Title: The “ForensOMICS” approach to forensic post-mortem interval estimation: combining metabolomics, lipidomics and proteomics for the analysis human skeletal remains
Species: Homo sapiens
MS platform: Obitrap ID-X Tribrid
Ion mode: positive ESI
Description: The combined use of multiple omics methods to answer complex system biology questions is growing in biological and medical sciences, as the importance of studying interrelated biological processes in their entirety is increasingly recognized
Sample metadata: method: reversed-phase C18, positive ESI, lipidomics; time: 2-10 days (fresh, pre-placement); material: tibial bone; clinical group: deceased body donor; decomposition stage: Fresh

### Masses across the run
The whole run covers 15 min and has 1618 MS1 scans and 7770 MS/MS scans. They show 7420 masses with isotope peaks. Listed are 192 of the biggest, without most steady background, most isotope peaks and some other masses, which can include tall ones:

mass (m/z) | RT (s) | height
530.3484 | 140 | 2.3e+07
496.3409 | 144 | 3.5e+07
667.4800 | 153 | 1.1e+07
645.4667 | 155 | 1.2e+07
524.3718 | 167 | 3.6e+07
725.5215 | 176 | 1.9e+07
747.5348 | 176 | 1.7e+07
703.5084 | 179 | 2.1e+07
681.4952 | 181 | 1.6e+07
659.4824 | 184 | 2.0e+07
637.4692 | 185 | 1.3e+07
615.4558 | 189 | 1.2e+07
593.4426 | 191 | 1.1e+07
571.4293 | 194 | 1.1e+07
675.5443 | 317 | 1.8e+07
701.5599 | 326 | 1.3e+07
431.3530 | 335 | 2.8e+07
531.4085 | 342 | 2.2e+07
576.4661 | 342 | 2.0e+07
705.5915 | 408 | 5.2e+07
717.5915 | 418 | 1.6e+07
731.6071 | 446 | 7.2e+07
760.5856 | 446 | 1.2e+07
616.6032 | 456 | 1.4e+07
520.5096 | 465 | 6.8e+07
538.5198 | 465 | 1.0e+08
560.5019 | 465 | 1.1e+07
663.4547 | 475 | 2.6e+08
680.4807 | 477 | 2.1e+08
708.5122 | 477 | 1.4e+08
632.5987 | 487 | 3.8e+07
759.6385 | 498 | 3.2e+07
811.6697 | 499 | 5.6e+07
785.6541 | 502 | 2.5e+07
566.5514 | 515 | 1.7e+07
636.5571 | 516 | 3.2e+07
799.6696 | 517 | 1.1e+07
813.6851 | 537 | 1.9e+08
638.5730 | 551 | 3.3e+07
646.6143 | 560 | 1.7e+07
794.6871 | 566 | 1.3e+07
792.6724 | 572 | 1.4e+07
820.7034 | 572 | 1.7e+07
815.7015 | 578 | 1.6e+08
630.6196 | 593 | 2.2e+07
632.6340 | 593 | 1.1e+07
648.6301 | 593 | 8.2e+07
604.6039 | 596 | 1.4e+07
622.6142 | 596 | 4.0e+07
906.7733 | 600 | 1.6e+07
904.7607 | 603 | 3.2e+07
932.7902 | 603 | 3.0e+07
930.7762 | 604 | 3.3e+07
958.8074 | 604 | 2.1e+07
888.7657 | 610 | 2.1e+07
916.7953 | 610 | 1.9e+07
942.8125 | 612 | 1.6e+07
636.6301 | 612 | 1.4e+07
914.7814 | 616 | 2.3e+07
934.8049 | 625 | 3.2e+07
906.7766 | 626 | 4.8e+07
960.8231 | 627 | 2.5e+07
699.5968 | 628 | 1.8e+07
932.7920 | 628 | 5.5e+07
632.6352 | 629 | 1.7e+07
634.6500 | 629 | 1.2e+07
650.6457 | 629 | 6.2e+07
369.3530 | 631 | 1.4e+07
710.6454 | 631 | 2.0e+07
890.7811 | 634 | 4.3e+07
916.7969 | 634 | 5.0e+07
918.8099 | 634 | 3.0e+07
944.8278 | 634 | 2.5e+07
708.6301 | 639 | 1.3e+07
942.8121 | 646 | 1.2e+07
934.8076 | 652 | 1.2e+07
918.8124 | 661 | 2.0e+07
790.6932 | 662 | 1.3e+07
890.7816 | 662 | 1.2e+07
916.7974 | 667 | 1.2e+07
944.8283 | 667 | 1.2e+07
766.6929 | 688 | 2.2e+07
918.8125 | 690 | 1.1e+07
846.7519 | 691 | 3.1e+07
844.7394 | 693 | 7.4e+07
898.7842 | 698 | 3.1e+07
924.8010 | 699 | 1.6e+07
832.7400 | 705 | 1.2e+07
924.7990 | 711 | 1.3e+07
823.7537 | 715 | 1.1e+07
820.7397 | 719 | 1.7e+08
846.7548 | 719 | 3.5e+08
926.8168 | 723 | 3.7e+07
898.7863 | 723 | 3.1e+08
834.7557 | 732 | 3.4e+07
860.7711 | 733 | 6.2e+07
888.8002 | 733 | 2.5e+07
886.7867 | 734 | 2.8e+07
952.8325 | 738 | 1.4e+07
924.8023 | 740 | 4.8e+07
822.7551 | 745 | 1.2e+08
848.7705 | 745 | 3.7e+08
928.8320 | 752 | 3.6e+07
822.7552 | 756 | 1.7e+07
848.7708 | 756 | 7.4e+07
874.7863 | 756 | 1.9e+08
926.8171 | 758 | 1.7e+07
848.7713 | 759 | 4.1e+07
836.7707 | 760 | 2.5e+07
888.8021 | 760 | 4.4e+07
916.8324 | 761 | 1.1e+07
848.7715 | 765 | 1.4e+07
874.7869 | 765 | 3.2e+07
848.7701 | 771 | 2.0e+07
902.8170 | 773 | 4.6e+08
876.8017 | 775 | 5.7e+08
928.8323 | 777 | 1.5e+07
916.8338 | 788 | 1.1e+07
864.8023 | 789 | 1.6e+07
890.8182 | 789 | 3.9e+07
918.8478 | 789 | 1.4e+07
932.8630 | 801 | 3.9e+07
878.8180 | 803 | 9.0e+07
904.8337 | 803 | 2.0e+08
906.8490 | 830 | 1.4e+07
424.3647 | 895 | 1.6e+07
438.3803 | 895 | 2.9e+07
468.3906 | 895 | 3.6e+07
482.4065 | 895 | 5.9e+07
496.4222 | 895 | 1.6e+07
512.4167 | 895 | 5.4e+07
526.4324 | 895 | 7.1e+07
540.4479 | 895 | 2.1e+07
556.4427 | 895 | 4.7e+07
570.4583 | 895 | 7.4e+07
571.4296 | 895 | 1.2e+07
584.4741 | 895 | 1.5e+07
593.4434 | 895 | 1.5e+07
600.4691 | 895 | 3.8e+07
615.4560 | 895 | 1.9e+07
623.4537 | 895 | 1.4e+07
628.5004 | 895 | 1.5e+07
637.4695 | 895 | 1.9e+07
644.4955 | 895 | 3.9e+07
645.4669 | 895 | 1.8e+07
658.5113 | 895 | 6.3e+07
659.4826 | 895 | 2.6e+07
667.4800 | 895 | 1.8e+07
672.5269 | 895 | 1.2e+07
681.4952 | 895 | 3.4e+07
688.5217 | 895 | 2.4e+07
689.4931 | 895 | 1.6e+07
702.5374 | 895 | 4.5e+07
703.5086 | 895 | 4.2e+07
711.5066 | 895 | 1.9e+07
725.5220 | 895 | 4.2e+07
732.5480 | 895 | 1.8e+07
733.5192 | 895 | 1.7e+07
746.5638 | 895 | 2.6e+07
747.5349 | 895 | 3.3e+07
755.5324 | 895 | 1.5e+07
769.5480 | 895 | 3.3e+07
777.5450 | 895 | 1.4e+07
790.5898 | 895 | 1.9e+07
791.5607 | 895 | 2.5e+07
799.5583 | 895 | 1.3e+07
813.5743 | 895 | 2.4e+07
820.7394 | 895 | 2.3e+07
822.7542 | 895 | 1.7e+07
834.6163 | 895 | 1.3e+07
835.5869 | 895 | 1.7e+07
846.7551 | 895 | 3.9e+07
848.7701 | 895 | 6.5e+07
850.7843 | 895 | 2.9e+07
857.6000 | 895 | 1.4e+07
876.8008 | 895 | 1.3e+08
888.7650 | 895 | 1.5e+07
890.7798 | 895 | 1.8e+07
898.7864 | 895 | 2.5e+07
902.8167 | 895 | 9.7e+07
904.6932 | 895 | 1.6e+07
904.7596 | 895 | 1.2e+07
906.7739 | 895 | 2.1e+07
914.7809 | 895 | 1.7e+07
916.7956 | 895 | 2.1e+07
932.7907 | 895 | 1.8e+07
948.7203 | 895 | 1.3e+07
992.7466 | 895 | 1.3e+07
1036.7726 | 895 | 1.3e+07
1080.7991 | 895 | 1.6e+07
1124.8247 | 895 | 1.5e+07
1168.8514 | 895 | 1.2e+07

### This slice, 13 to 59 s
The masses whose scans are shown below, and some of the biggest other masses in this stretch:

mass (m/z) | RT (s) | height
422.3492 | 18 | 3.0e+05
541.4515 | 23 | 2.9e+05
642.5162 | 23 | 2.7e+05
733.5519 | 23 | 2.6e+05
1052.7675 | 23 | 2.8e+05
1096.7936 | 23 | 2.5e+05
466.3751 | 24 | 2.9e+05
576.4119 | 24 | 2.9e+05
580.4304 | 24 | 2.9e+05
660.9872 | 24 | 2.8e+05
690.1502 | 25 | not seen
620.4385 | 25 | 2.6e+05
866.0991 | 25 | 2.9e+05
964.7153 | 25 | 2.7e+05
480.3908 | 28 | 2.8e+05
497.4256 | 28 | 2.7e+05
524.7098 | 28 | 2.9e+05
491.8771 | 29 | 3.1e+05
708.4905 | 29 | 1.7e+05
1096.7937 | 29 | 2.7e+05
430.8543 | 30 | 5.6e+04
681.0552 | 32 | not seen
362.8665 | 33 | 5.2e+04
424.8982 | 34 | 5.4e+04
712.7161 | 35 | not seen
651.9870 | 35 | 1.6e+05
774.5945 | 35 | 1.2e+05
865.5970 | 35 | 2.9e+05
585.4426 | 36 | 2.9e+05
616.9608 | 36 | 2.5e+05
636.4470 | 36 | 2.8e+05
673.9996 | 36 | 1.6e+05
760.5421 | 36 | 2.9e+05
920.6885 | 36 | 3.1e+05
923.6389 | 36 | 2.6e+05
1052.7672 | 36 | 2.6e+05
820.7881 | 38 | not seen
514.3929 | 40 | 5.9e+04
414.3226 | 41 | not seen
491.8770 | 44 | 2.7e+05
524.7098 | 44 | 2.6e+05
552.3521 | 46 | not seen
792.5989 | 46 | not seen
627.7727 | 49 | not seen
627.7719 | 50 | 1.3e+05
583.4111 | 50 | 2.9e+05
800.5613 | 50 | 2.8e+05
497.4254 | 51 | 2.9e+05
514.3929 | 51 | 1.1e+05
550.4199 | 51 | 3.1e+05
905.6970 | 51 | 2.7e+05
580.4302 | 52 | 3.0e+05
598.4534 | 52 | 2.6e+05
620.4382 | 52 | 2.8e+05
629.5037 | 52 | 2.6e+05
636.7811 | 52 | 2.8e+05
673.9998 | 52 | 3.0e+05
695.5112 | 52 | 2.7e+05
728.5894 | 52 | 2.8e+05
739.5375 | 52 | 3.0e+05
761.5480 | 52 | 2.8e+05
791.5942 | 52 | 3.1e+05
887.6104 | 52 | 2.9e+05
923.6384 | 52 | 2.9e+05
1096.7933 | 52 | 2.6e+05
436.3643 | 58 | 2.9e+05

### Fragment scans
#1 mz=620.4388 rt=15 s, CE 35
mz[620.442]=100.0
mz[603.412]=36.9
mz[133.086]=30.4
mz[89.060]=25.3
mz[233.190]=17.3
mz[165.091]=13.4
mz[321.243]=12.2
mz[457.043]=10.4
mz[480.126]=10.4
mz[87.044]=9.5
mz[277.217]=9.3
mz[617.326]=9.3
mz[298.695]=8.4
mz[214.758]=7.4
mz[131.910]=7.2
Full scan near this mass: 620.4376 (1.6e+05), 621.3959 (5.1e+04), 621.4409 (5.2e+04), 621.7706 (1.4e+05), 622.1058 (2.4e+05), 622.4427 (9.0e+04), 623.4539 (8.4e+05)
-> Neutral losses: NH3 to 603.412. Small ions: 89.060 C4H9O2+, 87.044 C4H7O2+.

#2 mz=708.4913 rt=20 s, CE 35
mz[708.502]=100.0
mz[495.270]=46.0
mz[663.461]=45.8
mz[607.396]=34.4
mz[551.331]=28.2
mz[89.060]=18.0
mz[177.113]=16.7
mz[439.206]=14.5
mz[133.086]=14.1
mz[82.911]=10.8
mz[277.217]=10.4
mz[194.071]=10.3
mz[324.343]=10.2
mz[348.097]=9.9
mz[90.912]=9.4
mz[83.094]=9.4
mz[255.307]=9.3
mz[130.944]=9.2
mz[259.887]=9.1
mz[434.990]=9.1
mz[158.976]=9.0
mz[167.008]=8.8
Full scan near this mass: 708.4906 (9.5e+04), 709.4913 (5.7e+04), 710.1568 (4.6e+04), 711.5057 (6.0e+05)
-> Best ion formula, uncertain: C36H70NO12+. A better scan would help confirm this.

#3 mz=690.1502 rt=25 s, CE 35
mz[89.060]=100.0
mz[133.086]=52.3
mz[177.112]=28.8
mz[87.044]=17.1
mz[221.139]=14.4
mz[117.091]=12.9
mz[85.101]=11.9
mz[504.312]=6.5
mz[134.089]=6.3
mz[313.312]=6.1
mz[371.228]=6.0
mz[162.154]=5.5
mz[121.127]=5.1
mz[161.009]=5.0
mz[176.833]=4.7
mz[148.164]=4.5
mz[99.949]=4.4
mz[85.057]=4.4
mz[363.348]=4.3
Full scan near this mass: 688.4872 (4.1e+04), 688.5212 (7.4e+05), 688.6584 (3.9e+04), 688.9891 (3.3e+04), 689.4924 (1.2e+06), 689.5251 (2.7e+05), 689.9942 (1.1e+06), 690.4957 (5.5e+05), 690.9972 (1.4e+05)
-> Small ions: 117.091 C6H13O2+, 89.060 C4H9O2+, 87.044 C4H7O2+, 85.101 C6H13+.

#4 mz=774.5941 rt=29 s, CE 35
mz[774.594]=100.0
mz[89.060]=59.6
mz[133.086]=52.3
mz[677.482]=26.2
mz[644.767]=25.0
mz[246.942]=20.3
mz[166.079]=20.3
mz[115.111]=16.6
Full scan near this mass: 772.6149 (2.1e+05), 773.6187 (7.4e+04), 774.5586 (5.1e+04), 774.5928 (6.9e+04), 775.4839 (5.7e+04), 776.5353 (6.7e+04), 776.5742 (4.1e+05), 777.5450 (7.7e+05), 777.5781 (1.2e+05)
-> Best ion formula, uncertain: C39H84NO13+. (p = 0.60).
Assigned peaks: 774.594: precursor; 89.060: C4H9O2+
Chance of each structure for C39H80O13 [M+NH4]+: CCCCCCCCCCCCCCCOCCOCCOCCOCCOCCOCCOCCOCCOCCOCCOCCOCCO: 16%; CCCCCCCCCCOCCOCCOCCOCCOCCOCCOCCOCCOCCOCCOCCOCCOCCCCC: 3%; not listed: 81%

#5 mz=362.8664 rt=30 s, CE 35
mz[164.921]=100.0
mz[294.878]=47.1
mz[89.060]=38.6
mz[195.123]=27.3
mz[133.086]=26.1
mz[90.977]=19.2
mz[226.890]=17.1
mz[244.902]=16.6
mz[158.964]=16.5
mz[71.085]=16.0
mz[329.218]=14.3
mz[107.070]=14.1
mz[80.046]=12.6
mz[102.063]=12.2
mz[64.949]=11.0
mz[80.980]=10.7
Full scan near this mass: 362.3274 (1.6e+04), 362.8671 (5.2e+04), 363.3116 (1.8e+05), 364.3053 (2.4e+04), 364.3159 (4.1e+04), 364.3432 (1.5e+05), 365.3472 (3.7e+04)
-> Likely inorganic or metal-containing ion. (p = 0.80) The spectrum may be mixed.

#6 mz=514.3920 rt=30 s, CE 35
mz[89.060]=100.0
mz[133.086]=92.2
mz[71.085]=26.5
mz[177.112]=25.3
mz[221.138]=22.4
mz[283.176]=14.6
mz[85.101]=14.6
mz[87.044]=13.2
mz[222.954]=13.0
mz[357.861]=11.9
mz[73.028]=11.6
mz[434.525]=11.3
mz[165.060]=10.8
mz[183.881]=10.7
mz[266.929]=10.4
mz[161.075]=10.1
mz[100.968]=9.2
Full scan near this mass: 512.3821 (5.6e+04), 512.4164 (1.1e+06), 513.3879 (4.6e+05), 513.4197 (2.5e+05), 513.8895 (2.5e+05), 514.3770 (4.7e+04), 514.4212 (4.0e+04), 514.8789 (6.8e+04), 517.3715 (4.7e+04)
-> Small ions: 89.060 C4H9O2+, 87.044 C4H7O2+, 85.101 C6H13+, 73.028 C3H5O2+, 71.085 C5H11+.

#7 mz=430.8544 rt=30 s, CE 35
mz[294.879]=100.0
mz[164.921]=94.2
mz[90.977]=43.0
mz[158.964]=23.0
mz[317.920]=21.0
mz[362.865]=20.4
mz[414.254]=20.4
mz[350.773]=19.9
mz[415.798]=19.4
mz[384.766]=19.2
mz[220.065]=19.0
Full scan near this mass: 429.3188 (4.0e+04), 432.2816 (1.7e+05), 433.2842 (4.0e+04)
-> Likely inorganic or metal-containing ion. (p = 0.80)

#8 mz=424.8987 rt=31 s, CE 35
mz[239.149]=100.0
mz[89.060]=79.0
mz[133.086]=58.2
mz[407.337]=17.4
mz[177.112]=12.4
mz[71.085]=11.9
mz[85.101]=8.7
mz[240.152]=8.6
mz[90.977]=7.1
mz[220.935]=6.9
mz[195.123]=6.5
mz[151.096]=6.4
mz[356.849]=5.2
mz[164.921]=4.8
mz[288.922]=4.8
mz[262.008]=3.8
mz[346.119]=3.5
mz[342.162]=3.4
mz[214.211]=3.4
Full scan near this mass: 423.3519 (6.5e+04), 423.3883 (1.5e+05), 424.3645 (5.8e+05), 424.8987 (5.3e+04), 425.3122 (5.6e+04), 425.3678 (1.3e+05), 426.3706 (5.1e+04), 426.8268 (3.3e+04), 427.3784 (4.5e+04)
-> Small ions: 89.060 C4H9O2+, 85.101 C6H13+, 71.085 C5H11+. The spectrum may be mixed.

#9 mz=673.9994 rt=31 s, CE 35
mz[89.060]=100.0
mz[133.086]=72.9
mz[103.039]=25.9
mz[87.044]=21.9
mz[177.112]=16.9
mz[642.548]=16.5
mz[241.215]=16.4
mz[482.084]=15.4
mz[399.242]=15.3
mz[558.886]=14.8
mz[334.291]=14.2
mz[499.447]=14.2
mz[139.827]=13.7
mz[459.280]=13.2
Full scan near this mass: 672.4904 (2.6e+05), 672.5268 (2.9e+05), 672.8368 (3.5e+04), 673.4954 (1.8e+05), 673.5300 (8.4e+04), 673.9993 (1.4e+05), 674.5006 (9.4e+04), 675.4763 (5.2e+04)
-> Small ions: 103.039 C4H7O3+, 89.060 C4H9O2+, 87.044 C4H7O2+. The spectrum may be mixed.

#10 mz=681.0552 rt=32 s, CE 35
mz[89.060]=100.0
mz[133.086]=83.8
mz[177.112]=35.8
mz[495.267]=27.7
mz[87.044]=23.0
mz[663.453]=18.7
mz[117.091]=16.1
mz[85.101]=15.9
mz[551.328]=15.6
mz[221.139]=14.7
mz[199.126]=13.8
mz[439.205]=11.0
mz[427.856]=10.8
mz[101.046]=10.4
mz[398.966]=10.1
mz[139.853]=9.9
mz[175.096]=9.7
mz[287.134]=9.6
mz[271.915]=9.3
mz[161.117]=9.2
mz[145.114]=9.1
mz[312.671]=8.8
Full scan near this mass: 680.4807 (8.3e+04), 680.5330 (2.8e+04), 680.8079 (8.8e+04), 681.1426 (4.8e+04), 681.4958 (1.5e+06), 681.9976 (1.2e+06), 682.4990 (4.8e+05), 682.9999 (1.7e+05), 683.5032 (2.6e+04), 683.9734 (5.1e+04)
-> Small ions: 161.117 C8H17O3+, 117.091 C6H13O2+, 89.060 C4H9O2+, 87.044 C4H7O2+, 85.101 C6H13+.

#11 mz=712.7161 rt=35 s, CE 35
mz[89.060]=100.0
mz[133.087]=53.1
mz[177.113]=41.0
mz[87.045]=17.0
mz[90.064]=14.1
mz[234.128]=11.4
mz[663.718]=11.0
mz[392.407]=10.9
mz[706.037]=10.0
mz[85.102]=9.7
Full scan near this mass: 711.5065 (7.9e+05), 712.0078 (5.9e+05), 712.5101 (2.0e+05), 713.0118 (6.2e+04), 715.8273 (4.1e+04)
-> Small ions: 89.060 C4H9O2+, 87.045 C4H7O2+, 85.102 C6H13+.

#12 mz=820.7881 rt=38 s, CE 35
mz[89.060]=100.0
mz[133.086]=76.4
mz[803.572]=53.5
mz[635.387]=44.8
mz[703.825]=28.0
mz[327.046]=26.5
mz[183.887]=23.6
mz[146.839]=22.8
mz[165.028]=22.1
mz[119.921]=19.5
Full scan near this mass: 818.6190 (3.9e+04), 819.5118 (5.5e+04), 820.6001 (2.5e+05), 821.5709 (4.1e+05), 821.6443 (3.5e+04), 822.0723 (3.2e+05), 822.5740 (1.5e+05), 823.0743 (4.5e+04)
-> Small ions: 89.060 C4H9O2+.

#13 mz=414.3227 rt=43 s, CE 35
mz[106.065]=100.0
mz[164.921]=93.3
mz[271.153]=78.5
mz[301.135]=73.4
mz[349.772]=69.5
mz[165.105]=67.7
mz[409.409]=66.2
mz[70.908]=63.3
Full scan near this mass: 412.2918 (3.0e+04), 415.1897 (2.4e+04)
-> Best ion formula, uncertain: C23H44NO5+. A better scan would help confirm this.

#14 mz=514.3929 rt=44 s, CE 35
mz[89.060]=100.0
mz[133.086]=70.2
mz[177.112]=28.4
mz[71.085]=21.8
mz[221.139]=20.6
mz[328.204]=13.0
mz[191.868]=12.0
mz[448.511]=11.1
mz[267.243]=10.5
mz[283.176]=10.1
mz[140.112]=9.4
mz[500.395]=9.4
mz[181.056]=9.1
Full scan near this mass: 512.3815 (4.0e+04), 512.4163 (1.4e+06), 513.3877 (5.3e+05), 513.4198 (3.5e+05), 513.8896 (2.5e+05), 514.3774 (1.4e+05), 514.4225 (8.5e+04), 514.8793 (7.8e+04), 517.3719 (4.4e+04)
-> Small ions: 89.060 C4H9O2+, 71.085 C5H11+.

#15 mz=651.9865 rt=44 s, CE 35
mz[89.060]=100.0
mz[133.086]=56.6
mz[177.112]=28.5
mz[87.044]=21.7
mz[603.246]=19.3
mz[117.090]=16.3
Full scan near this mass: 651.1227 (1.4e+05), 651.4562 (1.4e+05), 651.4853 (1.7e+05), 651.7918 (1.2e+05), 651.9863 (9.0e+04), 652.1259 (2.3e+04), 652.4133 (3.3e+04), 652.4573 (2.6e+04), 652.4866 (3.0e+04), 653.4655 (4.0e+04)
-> Small ions: 89.060 C4H9O2+, 87.044 C4H7O2+. The spectrum may be mixed.

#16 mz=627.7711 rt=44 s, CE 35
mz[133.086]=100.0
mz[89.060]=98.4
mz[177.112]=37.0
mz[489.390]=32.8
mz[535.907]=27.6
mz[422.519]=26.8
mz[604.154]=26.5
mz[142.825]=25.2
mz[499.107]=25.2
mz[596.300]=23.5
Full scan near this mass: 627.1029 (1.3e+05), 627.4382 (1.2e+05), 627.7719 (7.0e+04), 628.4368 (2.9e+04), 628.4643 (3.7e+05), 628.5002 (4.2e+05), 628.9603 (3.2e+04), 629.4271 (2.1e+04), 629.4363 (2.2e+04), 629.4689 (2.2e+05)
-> Small ions: 89.060 C4H9O2+. The spectrum may be mixed.

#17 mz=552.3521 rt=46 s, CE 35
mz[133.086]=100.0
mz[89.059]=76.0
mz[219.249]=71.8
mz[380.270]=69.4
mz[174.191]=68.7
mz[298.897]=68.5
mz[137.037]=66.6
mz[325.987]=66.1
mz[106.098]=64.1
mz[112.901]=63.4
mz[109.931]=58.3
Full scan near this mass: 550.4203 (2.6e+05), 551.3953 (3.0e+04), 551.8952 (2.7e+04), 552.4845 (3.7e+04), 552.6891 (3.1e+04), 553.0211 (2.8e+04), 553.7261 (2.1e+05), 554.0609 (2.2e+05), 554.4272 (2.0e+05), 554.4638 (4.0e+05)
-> Best ion formula, uncertain: C30H50NO8+. A better scan would help confirm this. Much of the strong signal is not assigned to this ion.

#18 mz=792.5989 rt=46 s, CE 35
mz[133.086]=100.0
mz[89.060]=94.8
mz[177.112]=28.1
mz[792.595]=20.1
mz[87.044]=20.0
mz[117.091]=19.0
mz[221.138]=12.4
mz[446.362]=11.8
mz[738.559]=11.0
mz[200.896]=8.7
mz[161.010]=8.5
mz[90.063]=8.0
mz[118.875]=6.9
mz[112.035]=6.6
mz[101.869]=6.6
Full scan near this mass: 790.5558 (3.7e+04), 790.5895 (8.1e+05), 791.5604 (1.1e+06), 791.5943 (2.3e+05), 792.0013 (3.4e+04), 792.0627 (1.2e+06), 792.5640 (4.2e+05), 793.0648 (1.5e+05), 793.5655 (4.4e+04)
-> Small ions: 117.091 C6H13O2+, 89.060 C4H9O2+, 87.044 C4H7O2+.

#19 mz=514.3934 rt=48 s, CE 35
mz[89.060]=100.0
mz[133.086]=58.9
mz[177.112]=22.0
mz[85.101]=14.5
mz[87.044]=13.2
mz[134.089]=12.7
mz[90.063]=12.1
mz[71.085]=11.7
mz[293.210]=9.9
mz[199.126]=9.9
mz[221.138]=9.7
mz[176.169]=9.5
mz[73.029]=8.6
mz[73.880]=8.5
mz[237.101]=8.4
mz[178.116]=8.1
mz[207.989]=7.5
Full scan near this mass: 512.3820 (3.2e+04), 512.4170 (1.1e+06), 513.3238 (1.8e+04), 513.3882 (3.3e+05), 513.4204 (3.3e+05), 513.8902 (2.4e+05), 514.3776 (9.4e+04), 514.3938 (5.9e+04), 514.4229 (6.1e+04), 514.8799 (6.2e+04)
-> Ion C25H56NO9+, likely [M+NH4]+ of C25H52O9; structure open. (p = 0.89) Likely class: Organooxygen compounds. A better scan would help confirm this. The spectrum may be mixed.
Assigned peaks: 221.138: C10H21O5+; 177.112: C8H17O4+; 89.060: C4H9O2+; 87.044: C4H7O2+; 85.101: C6H13+; 73.029: C3H5O2+; 71.085: C5H11+
Chance of each structure for C25H52O9 [M+NH4]+: CCCCCCCCCOCCOCCOCCOCCOCCOCCOCCOCCO: 49%; not listed: 51%

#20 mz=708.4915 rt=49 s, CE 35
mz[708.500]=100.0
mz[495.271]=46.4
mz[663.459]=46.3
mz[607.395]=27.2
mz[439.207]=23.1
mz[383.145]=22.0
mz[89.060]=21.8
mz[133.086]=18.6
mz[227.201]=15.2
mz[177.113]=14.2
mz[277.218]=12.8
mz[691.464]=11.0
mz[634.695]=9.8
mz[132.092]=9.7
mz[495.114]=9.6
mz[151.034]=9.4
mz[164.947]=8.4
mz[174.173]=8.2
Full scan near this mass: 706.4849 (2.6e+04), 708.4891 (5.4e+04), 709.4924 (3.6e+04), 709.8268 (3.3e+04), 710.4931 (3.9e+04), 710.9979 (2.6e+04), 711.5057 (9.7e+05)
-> Neutral losses: NH3 to 691.464. Small ions: 89.060 C4H9O2+.

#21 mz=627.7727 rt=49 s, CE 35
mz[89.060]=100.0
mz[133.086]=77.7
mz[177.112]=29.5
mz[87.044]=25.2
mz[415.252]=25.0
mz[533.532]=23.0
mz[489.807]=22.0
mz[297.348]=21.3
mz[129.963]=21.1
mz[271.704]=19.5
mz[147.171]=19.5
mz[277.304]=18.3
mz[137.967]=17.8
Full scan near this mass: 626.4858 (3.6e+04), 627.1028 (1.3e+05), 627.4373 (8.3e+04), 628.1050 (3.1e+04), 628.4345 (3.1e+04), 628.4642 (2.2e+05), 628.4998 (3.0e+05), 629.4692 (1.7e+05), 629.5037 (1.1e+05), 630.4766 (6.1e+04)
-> Small ions: 89.060 C4H9O2+, 87.044 C4H7O2+.

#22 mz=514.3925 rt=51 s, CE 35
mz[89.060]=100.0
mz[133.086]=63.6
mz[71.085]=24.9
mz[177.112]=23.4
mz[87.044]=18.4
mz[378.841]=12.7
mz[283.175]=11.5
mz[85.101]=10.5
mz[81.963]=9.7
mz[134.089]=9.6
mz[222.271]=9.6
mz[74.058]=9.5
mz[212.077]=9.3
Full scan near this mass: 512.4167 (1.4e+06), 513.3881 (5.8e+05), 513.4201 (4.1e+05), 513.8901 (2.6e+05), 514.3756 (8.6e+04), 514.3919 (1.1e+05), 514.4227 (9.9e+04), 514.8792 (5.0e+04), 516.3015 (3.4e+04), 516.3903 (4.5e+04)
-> Small ions: 89.060 C4H9O2+, 87.044 C4H7O2+, 85.101 C6H13+, 71.085 C5H11+. The spectrum may be mixed.

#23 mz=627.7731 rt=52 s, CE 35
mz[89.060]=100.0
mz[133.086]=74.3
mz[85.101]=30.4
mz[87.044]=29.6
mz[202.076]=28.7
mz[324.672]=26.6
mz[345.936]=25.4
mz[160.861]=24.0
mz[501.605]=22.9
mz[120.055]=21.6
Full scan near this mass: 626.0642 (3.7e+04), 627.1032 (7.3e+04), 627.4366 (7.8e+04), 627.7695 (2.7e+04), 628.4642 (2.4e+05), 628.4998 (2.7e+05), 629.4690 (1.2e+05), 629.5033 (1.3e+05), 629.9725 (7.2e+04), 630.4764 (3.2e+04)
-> Small ions: 89.060 C4H9O2+, 87.044 C4H7O2+, 85.101 C6H13+. The spectrum may be mixed.

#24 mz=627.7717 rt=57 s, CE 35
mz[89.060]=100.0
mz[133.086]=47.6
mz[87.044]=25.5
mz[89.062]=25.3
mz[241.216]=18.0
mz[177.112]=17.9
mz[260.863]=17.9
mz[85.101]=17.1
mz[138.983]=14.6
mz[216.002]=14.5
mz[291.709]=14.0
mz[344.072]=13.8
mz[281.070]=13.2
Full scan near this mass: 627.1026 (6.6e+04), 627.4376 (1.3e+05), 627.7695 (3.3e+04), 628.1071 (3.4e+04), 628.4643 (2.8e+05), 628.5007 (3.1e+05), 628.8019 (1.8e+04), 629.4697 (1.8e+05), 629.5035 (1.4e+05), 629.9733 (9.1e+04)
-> Small ions: 89.060 C4H9O2+, 87.044 C4H7O2+, 85.101 C6H13+. The spectrum may be mixed.

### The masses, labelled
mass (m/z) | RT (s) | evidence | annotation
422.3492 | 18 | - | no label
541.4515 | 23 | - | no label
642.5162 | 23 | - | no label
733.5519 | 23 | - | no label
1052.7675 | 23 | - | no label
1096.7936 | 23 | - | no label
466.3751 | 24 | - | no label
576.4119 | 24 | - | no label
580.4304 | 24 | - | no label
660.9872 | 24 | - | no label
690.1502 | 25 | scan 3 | no label
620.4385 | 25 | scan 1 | no label
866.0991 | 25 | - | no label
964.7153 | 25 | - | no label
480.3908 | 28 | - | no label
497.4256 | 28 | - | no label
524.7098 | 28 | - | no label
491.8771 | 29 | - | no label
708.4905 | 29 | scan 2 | tentatively C36H70NO12+
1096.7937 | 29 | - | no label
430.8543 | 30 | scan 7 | probably an inorganic or metal-containing ion
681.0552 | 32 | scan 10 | no label
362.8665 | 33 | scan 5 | probably an inorganic or metal-containing ion
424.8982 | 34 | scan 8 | no label
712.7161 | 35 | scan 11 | no label
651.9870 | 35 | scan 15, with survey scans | probably an isotope peak of 651.4856
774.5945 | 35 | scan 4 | tentatively C39H84NO13+
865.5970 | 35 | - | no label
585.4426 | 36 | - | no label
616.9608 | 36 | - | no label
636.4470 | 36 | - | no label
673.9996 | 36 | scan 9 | no label
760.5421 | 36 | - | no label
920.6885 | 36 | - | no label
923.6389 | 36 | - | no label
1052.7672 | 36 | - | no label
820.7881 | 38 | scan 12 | no label
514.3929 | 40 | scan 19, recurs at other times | probably C25H52O9 [M+NH4]+ (the spectrum may be mixed) (perhaps background, or a peak's tail)
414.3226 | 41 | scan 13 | tentatively C23H44NO5+ (not in the survey scan, so doubtful)
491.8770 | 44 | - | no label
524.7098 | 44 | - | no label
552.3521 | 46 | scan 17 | tentatively C30H50NO8+ (the spectrum may be mixed) (not in the survey scan, so doubtful)
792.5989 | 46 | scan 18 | no label
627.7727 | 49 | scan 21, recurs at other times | no label (perhaps background, or a peak's tail)
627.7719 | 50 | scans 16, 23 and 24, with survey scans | probably an isotope peak of 627.4373
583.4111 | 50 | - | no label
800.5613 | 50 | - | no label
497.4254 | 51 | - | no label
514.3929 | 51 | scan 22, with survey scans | probably an isotope peak of 513.8898
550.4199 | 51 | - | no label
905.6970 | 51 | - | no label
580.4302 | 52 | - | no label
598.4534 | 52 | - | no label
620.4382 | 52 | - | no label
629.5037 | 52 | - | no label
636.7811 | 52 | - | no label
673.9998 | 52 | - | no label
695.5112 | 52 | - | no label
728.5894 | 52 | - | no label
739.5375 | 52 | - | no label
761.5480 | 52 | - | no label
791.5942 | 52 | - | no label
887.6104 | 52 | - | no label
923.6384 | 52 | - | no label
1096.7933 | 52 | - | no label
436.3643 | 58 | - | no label